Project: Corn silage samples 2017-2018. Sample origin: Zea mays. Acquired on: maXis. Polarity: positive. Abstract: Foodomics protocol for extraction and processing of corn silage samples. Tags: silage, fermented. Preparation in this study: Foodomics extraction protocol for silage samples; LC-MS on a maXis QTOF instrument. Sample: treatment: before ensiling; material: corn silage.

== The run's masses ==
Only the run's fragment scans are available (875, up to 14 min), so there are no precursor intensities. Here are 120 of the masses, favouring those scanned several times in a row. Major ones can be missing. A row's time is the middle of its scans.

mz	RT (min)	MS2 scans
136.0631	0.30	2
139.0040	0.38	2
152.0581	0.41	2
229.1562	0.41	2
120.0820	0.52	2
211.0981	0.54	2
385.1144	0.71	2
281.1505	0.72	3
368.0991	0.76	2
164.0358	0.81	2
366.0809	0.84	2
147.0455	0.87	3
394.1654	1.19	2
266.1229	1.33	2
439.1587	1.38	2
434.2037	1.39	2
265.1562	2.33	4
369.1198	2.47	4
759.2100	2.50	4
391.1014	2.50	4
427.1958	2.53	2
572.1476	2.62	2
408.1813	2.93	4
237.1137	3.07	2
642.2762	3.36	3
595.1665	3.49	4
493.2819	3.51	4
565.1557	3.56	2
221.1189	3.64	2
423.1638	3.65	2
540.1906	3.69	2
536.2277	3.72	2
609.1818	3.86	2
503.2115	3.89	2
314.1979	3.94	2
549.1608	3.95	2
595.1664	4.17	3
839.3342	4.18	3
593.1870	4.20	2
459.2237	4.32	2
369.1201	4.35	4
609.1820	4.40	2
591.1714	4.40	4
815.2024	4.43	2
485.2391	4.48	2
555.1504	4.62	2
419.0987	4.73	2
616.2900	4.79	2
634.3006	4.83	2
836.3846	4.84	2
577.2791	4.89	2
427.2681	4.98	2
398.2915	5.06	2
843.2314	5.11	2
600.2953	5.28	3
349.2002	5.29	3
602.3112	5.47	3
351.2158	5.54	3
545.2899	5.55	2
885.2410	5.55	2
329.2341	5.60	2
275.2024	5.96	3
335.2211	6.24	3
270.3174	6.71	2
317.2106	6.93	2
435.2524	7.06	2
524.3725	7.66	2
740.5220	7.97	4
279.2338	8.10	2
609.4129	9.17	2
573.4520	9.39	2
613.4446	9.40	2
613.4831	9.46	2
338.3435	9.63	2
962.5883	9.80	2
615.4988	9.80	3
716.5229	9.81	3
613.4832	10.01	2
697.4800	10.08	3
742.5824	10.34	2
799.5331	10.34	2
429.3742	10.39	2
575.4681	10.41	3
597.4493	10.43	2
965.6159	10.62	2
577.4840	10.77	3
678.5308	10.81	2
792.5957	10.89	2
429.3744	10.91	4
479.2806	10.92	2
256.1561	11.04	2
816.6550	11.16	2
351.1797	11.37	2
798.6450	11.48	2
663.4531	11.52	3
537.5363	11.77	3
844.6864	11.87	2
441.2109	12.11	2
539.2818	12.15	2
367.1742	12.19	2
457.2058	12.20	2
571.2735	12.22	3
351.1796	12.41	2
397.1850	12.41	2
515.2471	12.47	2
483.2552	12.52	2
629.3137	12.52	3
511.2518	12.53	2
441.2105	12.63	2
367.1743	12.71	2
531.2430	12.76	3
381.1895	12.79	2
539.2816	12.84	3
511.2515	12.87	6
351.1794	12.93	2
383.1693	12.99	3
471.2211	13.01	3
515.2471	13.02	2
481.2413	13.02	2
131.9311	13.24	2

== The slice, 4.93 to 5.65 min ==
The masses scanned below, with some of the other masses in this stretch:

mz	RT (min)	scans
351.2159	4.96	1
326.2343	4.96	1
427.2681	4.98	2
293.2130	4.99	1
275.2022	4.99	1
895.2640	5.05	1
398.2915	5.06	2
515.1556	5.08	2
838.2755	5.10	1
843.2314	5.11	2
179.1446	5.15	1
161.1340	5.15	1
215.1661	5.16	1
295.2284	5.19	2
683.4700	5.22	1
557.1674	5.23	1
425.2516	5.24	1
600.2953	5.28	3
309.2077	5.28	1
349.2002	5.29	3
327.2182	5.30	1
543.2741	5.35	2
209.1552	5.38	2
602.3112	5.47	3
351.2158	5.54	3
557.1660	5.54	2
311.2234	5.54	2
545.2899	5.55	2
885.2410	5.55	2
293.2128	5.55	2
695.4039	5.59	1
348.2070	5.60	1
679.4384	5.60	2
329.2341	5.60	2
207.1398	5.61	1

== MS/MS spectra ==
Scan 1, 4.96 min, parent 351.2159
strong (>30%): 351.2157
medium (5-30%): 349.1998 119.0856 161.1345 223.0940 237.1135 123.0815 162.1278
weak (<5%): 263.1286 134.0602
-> C18H32NaO5+; most likely C18H32O5 as [M+Na]+. No structure assigned. This ion alone may not settle the call. (p = 0.80).
Peaks:
- 123.0815: C8H11O+
- 161.1345: C12H17+
- 237.1135: C11H18NaO4+
- 263.1286: C13H20NaO4+ (loss of C5H12O)
- 351.2157: C18H32NaO5+ precursor

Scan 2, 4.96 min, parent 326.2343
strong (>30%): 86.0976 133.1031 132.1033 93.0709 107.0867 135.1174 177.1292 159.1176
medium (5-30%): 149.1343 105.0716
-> Ion formula C18H32NO4+; adduct and structure open. (p = 1.00).
Peaks:
- 86.0976: C5H12N+
- 93.0709: C7H9+
- 105.0716: C8H9+
- 107.0867: C8H11+
- 132.1033: C6H14NO2+
- 133.1031: C10H13+
- 135.1174: C10H15+
- 149.1343: C11H17+
- 159.1176: C12H15+
- 177.1292: C12H17O+
Ranked candidates for C18H31NO4 [M+H]+:
- 0.21 N-<9,10-dihydrojasmonoyl>-(S)-isoleucine, CCCCCC1C(=O)CCC1CC(=O)NC(C(=O)O)C(C)CC
- 0.79 not listed

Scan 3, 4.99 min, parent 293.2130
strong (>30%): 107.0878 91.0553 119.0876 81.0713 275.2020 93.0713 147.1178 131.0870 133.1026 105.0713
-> Ion formula C18H29O3+; adduct and structure open. (p = 1.00). Class: Fatty Acyls.
Peaks:
- 81.0713: C6H9+
- 91.0553: C7H7+
- 93.0713: C7H9+
- 105.0713: C8H9+
- 107.0878: C8H11+
- 119.0876: C9H11+
- 131.0870: C10H11+
- 133.1026: C10H13+
- 147.1178: C11H15+
- 275.2020: C18H27O2+ (loss of H2O)

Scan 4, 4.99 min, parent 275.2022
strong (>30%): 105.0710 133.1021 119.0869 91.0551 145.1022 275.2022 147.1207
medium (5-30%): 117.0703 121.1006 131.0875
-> Ion formula C18H27O2+; adduct and structure open. (p = 1.00). Class: Fatty Acyls.
Peaks:
- 91.0551: C7H7+
- 105.0710: C8H9+
- 117.0703: C9H9+
- 119.0869: C9H11+
- 131.0875: C10H11+
- 133.1021: C10H13+
- 145.1022: C11H13+
- 275.2022: C18H27O2+ precursor

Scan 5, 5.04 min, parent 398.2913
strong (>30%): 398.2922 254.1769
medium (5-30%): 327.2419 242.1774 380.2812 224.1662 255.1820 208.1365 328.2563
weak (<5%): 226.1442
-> Level 4: C22H39NO5 | [M+H]+.
Peaks:
- 208.1365: C12H18NO2+
- 224.1662: C13H22NO2+
- 226.1442: C12H20NO3+
- 242.1774: C13H24NO3+
- 254.1769: C14H24NO3+
- 380.2812: C22H38NO4+ (loss of H2O)
- 398.2922: C22H40NO5+ precursor

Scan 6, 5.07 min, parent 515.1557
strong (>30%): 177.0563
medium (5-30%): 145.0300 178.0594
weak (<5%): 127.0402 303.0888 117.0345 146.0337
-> C26H27O11+; most likely C26H26O11 as [M+H]+. No structure assigned. (p = 0.71). Class: Cinnamic acids and derivatives.
Peaks:
- 145.0300: C9H5O2+
- 177.0563: C10H9O3+
Ranked candidates for C26H28O12 [M+H-H2O]+:
- 0.09 COc1cc(C=CC(=O)OC2C(O)C(O)C(O)C(OC(=O)C=Cc3ccc(O)c(OC)c3)C2O)ccc1O
- 0.06 COc1cc(C=CC(=O)OC2C(O)C(O)C(OC(=O)C=Cc3ccc(O)c(OC)c3)C(O)C2O)ccc1O
- 0.85 not listed

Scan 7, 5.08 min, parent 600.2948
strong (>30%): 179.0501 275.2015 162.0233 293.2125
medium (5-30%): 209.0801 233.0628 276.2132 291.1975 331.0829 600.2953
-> Unassigned.

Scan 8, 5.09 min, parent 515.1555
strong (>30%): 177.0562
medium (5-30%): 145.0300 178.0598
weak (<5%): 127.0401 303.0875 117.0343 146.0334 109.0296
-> Tentative composition C26H27O11+. (p = 0.90). Class: Cinnamic acids and derivatives.
Peaks:
- 145.0300: C9H5O2+
- 177.0562: C10H9O3+

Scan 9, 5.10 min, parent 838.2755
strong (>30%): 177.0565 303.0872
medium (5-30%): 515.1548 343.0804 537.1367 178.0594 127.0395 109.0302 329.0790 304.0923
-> [M+NH4]+ of C38H44O20: Smiglaside C (Not validated), COc1cc(C=CC(=O)OCC2OC(CO)(OC3OC(COC(C)=O)C(OC(C)=O)C(O)C3OC(C)=O)C(OC(=O)C=Cc3ccc(O)c(OC)c3)C2O)ccc1O, or an isomer much like it. (p = 0.92).
Peaks:
- 109.0302: C6H5O2+
- 127.0395: C6H7O3+
- 177.0565: C10H9O3+
- 303.0872: C16H15O6+
- 537.1367: C17H29O19+
Ranked candidates for C38H44O20 [M+NH4]+:
- 0.33 Smiglaside C (Not validated), COc1cc(C=CC(=O)OCC2OC(CO)(OC3OC(COC(C)=O)C(OC(C)=O)C(O)C3OC(C)=O)C(OC(=O)C=Cc3ccc(O)c(OC)c3)C2O)ccc1O
- 0.03 COc1cc(C=CC(=O)OCC2OC(COC(C)=O)(OC3OC(COC(C)=O)C(O)C(O)C3O)C(OC(=O)C=Cc3ccc(O)c(OC)c3)C2OC(C)=O)ccc1O
- 0.64 not listed

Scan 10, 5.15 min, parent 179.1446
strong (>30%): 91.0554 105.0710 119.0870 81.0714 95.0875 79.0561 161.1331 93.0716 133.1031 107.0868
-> Ion formula C12H19O+; adduct and structure open. Possibly formed in the source. (p = 1.00).
Peaks:
- 79.0561: C6H7+
- 81.0714: C6H9+ (loss of C6H10O)
- 91.0554: C7H7+ (loss of C5H12O)
- 93.0716: C7H9+ (loss of C5H10O)
- 95.0875: C7H11+ (loss of C5H8O)
- 105.0710: C8H9+ (loss of C4H10O)
- 107.0868: C8H11+ (loss of C4H8O)
- 119.0870: C9H11+ (loss of C3H8O)
- 133.1031: C10H13+ (loss of C2H6O)
- 161.1331: C12H17+ (loss of H2O)

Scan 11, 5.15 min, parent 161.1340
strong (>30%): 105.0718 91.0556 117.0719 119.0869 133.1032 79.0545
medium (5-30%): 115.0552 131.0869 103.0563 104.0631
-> Ion formula C12H17+; adduct and structure open. (p = 0.99).
Peaks:
- 79.0545: C6H7+ (loss of C6H10)
- 91.0556: C7H7+ (loss of C5H10)
- 103.0563: C8H7+ (loss of C4H10)
- 105.0718: C8H9+ (loss of C4H8)
- 117.0719: C9H9+ (loss of C3H8)
- 119.0869: C9H11+ (loss of C3H6)
- 131.0869: C10H11+ (loss of C2H6)
- 133.1032: C10H13+ (loss of C2H4)
Ranked candidates for C12H18O [M+H-H2O]+:
- 0.19 1-ethenyl-2-methyl-5-prop-1-en-2-ylcyclohex-2-en-1-ol, C=CC1(O)CC(C(=C)C)CC=C1C
- 0.81 not listed

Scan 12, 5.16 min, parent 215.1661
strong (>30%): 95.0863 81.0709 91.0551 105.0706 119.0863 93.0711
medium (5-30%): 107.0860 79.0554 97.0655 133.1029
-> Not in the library, but it fragments like 12-Hydroxy lauric acid (O=C(O)CCCCCCCCCCCO) offset by -2.0157 = -H2. That gives C12H22O3 ([M+H]+). The link is tentative.
Peaks:
- 79.0554: C6H7+
- 81.0709: C6H9+
- 91.0551: C7H7+
- 93.0711: C7H9+
- 95.0863: C7H11+
- 97.0655: C6H9O+
- 105.0706: C8H9+
- 107.0860: C8H11+
- 119.0863: C9H11+
- 133.1029: C10H13+

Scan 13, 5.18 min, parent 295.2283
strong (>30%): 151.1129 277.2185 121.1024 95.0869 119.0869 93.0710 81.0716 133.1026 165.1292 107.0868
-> C18H31O3+; most likely C18H30O3 as [M+H]+. No structure assigned. (p = 0.71).
Peaks:
- 81.0716: C6H9+
- 93.0710: C7H9+
- 95.0869: C7H11+
- 107.0868: C8H11+
- 119.0869: C9H11+
- 121.1024: C9H13+
- 133.1026: C10H13+
- 151.1129: C10H15O+
- 165.1292: C11H17O+
- 277.2185: C18H29O2+ (loss of H2O)

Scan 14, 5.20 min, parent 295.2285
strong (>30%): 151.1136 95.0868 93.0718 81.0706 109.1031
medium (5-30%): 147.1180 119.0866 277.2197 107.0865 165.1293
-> C18H31O3+; most likely C18H30O3 as [M+H]+. No structure assigned. (p = 0.79).
Peaks:
- 81.0706: C6H9+
- 93.0718: C7H9+
- 95.0868: C7H11+
- 107.0865: C8H11+
- 109.1031: C8H13+
- 119.0866: C9H11+
- 147.1180: C11H15+
- 151.1136: C10H15O+
- 165.1293: C11H17O+
- 277.2197: C18H29O2+ (loss of H2O)

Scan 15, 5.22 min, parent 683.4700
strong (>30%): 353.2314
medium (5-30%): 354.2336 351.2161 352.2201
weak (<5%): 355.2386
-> Tentative composition C36H68NaO10+. (p = 0.52)

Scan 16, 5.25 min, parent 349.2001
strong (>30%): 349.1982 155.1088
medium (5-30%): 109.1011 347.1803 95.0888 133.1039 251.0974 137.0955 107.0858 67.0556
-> Low-mass fragments fit 67.0556 C5H7+.

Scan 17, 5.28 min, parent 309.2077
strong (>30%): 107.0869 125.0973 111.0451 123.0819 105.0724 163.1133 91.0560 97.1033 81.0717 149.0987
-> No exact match. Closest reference: FA 18:3;O2 ([M+H-H2O]+ 293.2111), shifted by +15.9949 (+O). Ion formula C18H29O4+. Most simply an extra oxygen (hydroxylated or oxidized form), position undetermined. The link is tentative.
Peaks:
- 81.0717: C6H9+
- 91.0560: C7H7+
- 97.1033: C7H13+
- 105.0724: C8H9+
- 107.0869: C8H11+
- 111.0451: C6H7O2+
- 123.0819: C8H11O+
- 125.0973: C8H13O+
- 149.0987: C10H13O+
- 163.1133: C11H15O+

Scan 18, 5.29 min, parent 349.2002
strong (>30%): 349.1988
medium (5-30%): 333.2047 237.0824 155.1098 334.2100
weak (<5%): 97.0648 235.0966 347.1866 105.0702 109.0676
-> Ion formula C18H30NaO5+; adduct and structure open. This ion alone may not settle the call.

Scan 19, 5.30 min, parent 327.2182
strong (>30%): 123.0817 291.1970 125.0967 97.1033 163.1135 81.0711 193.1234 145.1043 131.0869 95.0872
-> C18H31O5+; most likely C18H30O5 as [M+H]+. No structure assigned. (p = 0.74).
Peaks:
- 81.0711: C6H9+
- 95.0872: C7H11+
- 97.1033: C7H13+
- 123.0817: C8H11O+
- 125.0967: C8H13O+
- 131.0869: C10H11+
- 163.1135: C11H15O+
- 193.1234: C12H17O2+
- 291.1970: C18H27O3+ (loss of 2 H2O)

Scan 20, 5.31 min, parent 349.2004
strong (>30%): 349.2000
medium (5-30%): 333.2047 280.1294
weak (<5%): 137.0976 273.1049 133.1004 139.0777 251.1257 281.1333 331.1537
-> Elutes with scan 19, and the two masses fit one molecule, C18H30O5, as [M+H]+ there and [M+Na]+ here. So this ion is probably C18H30NaO5+.
Peaks:
- 137.0976: C9H13O+
- 139.0777: C8H11O2+
- 251.1257: C12H20NaO4+ (loss of C6H10O)
- 349.2000: C18H30NaO5+ precursor

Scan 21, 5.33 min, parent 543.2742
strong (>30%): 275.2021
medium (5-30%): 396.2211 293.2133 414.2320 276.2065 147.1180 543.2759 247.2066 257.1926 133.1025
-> Losses from the precursor: C5H7NO3 to 414.2320. Low-mass fragments fit 133.1025 C10H13+.

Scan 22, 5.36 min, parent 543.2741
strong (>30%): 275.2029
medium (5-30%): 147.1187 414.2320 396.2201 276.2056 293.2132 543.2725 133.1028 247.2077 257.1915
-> Losses from the precursor: C5H7NO3 to 414.2320. Low-mass fragments fit 147.1187 C11H15+, 133.1028 C10H13+.

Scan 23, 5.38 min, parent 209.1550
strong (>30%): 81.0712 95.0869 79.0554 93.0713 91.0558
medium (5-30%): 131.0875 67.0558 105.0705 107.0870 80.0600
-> Ion formula C13H21O2+; adduct and structure open. (p = 1.00).
Peaks:
- 67.0558: C5H7+
- 79.0554: C6H7+
- 81.0712: C6H9+
- 91.0558: C7H7+
- 93.0713: C7H9+
- 95.0869: C7H11+
- 105.0705: C8H9+
- 107.0870: C8H11+
- 131.0875: C10H11+

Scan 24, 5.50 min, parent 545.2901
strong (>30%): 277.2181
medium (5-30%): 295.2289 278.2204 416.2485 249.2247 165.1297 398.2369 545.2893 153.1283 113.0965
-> Candidate ion formulas, none certain: C27H46O9P+ 0.22. Losses from the precursor: C5H7NO3 to 416.2485.

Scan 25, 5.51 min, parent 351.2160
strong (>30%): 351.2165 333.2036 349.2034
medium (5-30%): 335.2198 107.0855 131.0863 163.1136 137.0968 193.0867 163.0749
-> Ion formula C18H32NaO5+; adduct and structure open. This ion alone may not settle the call.

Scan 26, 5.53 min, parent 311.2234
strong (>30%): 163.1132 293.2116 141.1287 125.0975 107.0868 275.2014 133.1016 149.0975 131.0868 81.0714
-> Ion formula C18H31O4+; adduct and structure open. (p = 1.00).
Peaks:
- 81.0714: C6H9+
- 107.0868: C8H11+
- 125.0975: C8H13O+
- 131.0868: C10H11+
- 133.1016: C10H13+
- 141.1287: C9H17O+
- 149.0975: C10H13O+
- 163.1132: C11H15O+
- 275.2014: C18H27O2+ (loss of 2 H2O)
- 293.2116: C18H29O3+ (loss of H2O)

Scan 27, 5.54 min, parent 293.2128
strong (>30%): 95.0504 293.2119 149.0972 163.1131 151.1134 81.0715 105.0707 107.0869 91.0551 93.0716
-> Ion formula C18H29O3+; adduct and structure open. (p = 1.00).
Peaks:
- 81.0715: C6H9+
- 91.0551: C7H7+
- 93.0716: C7H9+
- 95.0504: C6H7O+
- 105.0707: C8H9+
- 107.0869: C8H11+
- 149.0972: C10H13O+
- 151.1134: C10H15O+
- 163.1131: C11H15O+
- 293.2119: C18H29O3+ precursor

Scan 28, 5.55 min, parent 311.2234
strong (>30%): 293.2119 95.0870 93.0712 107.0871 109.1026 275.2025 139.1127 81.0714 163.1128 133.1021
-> Ion formula C18H31O4+; adduct and structure open. (p = 1.00).
Peaks:
- 81.0714: C6H9+
- 93.0712: C7H9+
- 95.0870: C7H11+
- 107.0871: C8H11+
- 109.1026: C8H13+
- 133.1021: C10H13+
- 139.1127: C9H15O+
- 163.1128: C11H15O+
- 275.2025: C18H27O2+ (loss of 2 H2O)
- 293.2119: C18H29O3+ (loss of H2O)

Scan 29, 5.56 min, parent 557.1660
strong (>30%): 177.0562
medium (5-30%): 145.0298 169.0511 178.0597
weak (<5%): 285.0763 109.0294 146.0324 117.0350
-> Ion formula C28H29O12+; adduct and structure open. (p = 0.91).
Peaks:
- 145.0298: C9H5O2+
- 169.0511: C8H9O4+
- 177.0562: C10H9O3+

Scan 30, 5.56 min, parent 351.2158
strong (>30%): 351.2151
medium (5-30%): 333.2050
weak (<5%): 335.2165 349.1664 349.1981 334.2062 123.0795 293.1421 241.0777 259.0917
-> Ion formula C18H32NaO5+; adduct and structure open. This ion alone may not settle the call.

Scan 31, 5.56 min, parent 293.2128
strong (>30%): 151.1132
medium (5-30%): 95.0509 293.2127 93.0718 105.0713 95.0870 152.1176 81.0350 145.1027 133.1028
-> Ion formula C18H29O3+; adduct and structure open. (p = 1.00).
Peaks:
- 81.0350: C5H5O+
- 93.0718: C7H9+
- 95.0509: C6H7O+
- 95.0870: C7H11+
- 105.0713: C8H9+
- 133.1028: C10H13+
- 145.1027: C11H13+
- 151.1132: C10H15O+
- 293.2127: C18H29O3+ precursor

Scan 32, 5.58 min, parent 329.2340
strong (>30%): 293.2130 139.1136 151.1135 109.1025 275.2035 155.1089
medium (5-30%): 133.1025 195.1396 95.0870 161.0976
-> Ion formula C18H33O5+; adduct and structure open. (p = 1.00).
Peaks:
- 95.0870: C7H11+
- 109.1025: C8H13+
- 133.1025: C10H13+
- 139.1136: C9H15O+
- 151.1135: C10H15O+
- 155.1089: C9H15O2+
- 161.0976: C11H13O+
- 195.1396: C12H19O2+
- 275.2035: C18H27O2+ (loss of 3 H2O)
- 293.2130: C18H29O3+ (loss of 2 H2O)

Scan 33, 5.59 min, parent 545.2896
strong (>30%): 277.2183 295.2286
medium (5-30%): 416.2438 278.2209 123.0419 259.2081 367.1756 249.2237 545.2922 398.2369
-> Unassigned.

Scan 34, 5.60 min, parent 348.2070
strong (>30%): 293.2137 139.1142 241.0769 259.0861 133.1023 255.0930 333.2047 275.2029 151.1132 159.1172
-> Low-mass fragments fit 139.1142 C9H15O+.

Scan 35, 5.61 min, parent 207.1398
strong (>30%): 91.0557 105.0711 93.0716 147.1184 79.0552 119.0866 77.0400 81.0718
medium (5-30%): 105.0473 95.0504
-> Ion formula C13H19O2+; adduct and structure open. (p = 1.00).
Peaks:
- 77.0400: C6H5+
- 79.0552: C6H7+
- 81.0718: C6H9+
- 91.0557: C7H7+
- 93.0716: C7H9+
- 95.0504: C6H7O+
- 105.0711: C8H9+
- 119.0866: C9H11+ (loss of C4H8O2)
- 147.1184: C11H15+ (loss of C2H4O2)

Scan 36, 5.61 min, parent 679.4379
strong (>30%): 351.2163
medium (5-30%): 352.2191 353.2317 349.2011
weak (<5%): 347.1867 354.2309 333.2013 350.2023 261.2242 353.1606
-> Candidate ion formulas, none certain: C38H64O8P+ 0.14.

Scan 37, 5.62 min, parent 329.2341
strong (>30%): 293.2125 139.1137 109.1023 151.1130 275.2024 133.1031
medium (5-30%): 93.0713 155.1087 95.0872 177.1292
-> Ion formula C18H33O5+; adduct and structure open. (p = 1.00).
Peaks:
- 93.0713: C7H9+
- 95.0872: C7H11+
- 109.1023: C8H13+
- 133.1031: C10H13+
- 139.1137: C9H15O+
- 151.1130: C10H15O+
- 155.1087: C9H15O2+
- 177.1292: C12H17O+
- 275.2024: C18H27O2+ (loss of 3 H2O)
- 293.2125: C18H29O3+ (loss of 2 H2O)

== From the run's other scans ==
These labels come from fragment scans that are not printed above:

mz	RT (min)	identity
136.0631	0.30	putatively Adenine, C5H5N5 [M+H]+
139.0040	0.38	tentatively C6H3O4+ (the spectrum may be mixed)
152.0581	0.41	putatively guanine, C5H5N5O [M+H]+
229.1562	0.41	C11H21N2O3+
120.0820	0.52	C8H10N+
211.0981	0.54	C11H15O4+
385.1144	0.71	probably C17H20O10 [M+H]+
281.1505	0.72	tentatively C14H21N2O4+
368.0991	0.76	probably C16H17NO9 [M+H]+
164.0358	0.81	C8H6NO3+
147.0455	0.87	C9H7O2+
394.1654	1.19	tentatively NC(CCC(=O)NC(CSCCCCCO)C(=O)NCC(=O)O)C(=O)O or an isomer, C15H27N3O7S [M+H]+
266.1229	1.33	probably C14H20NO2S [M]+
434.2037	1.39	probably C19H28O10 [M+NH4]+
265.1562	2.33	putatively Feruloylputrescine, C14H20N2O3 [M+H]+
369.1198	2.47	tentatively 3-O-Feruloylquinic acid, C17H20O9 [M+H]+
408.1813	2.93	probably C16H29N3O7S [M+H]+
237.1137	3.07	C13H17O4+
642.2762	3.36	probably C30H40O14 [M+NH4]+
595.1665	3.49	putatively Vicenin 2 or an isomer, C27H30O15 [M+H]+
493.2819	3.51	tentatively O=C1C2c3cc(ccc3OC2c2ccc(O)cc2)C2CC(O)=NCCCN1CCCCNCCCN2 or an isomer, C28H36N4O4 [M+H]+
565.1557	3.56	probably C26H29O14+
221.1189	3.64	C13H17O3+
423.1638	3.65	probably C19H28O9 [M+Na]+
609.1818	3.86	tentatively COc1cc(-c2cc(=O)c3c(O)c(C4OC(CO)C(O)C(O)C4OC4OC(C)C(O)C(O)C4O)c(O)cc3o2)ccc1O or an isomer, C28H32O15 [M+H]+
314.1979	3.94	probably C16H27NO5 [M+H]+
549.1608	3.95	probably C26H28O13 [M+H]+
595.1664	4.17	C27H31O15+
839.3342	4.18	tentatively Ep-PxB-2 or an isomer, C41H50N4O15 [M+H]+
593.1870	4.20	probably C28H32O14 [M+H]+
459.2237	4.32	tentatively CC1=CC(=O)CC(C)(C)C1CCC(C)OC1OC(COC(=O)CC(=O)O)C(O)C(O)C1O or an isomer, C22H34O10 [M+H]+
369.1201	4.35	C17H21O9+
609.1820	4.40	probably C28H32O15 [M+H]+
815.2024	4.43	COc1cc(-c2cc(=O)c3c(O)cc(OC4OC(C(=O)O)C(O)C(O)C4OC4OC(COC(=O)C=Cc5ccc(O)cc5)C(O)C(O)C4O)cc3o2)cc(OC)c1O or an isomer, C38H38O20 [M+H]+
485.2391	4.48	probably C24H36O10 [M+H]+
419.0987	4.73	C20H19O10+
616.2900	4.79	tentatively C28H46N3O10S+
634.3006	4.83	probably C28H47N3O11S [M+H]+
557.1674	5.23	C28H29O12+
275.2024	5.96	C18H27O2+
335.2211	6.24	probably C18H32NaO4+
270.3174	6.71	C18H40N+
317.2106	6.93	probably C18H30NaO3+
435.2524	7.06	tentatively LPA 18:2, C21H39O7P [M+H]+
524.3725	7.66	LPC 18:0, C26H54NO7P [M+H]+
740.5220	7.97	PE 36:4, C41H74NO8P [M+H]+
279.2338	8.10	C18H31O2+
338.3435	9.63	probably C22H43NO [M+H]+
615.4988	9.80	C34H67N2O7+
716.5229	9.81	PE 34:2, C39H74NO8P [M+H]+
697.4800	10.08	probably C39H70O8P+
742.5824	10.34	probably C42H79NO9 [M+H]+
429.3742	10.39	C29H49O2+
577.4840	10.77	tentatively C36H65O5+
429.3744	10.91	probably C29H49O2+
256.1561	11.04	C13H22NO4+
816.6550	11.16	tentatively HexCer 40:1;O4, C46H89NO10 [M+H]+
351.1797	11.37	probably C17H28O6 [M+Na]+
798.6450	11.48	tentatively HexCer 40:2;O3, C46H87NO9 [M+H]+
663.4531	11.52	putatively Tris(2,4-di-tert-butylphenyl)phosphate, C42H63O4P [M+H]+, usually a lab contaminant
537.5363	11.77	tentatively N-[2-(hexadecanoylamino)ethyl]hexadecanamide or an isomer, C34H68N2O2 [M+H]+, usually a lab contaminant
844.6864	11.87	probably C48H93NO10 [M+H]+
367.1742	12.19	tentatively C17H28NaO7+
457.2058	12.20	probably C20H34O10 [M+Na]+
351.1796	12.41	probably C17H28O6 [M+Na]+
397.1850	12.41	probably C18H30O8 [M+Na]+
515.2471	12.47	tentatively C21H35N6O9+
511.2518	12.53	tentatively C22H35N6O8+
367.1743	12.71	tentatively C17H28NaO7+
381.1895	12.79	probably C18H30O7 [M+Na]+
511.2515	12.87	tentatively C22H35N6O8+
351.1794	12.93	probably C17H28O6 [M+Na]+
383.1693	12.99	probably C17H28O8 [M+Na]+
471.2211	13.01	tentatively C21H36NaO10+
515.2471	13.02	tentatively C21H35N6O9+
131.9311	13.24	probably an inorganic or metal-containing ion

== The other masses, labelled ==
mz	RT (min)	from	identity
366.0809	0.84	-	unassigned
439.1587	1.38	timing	probably [M+Na]+ of the molecule that gives 434.2037 (C19H28O10)
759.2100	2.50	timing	probably [2M+Na]+ of the molecule that gives 369.1198 (tentatively 3-O-Feruloylquinic acid)
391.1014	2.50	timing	probably [M+Na]+ of the molecule that gives 369.1198 (tentatively 3-O-Feruloylquinic acid)
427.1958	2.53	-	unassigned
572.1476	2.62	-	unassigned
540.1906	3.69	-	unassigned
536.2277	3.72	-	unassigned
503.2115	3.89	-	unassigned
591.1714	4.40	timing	probably [M+H-H2O]+ of the molecule that gives 609.1820 (C28H32O15)
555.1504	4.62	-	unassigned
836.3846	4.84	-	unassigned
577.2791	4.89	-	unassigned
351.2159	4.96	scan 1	probably C18H32O5 [M+Na]+
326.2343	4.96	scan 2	C18H32NO4+
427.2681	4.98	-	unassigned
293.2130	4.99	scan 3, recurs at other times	C18H29O3+ (perhaps background, or a peak's tail)
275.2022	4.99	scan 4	C18H27O2+
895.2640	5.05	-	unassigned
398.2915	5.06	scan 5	probably C22H39NO5 [M+H]+
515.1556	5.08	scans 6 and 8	probably C26H26O11 [M+H]+
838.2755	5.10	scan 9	Smiglaside C (Not validated) or an isomer, C38H44O20 [M+NH4]+
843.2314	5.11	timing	probably [M+Na]+ of the molecule that gives 838.2755 (Smiglaside C (Not validated) or an isomer)
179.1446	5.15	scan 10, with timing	probably [M+H-2H2O]+ of the molecule that gives 215.1661 (C12H22O3)
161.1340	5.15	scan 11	C12H17+
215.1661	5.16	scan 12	probably C12H22O3 [M+H]+
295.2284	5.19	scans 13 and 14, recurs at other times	probably C18H30O3 [M+H]+ (perhaps background, or a peak's tail)
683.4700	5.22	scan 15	tentatively C36H68NaO10+
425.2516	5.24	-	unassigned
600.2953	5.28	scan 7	unassigned
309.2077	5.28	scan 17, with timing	probably [M+H-H2O]+ of the molecule that gives 327.2182 (C18H30O5)
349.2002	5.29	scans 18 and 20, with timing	probably [M+Na]+ of the molecule that gives 327.2182 (C18H30O5)
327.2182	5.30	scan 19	probably C18H30O5 [M+H]+
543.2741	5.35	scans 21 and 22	unassigned
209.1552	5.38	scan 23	C13H21O2+
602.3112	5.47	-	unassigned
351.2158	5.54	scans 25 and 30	probably C18H32NaO5+
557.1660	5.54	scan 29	C28H29O12+
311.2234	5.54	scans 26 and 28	C18H31O4+
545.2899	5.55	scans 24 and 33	unassigned
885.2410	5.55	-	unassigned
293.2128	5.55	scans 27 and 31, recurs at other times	C18H29O3+ (perhaps background, or a peak's tail)
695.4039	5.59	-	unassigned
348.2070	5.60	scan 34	unassigned
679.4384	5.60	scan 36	unassigned
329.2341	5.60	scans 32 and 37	C18H33O5+
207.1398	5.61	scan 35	C13H19O2+
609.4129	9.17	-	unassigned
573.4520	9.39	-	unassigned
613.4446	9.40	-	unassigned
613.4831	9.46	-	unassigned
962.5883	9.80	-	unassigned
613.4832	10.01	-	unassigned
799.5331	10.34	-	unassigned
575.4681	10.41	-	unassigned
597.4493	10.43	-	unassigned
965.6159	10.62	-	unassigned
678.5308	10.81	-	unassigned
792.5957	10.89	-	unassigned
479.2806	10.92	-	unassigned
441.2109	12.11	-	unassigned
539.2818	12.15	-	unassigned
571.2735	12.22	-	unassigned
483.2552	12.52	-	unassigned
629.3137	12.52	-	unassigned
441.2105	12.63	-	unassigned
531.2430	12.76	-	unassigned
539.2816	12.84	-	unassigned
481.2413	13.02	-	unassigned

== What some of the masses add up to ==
- At 1.39 min, 2 masses probably come from one molecule, C19H28O10: 434.2037 [M+NH4]+ and 439.1587 [M+Na]+.
- At 2.47 min, 3 masses probably come from one molecule, tentatively 3-O-Feruloylquinic acid (C17H20O9): 369.1198 [M+H]+, 391.1014 [M+Na]+ and 759.2100 [2M+Na]+.
- At 4.40 min, 2 masses probably come from one molecule, C28H32O15: 609.1820 [M+H]+ and 591.1714 [M+H-H2O]+.
- At 5.10 min, 2 masses probably come from one molecule, Smiglaside C (Not validated) or an isomer (C38H44O20): 838.2755 [M+NH4]+ and 843.2314 [M+Na]+.
- At 5.16 min, 2 masses probably come from one molecule, C12H22O3: 215.1661 [M+H]+ and 179.1446 [M+H-2H2O]+.
- At 5.30 min, 3 masses probably come from one molecule, C18H30O5: 327.2182 [M+H]+, 349.2002 [M+Na]+ and 309.2077 [M+H-H2O]+.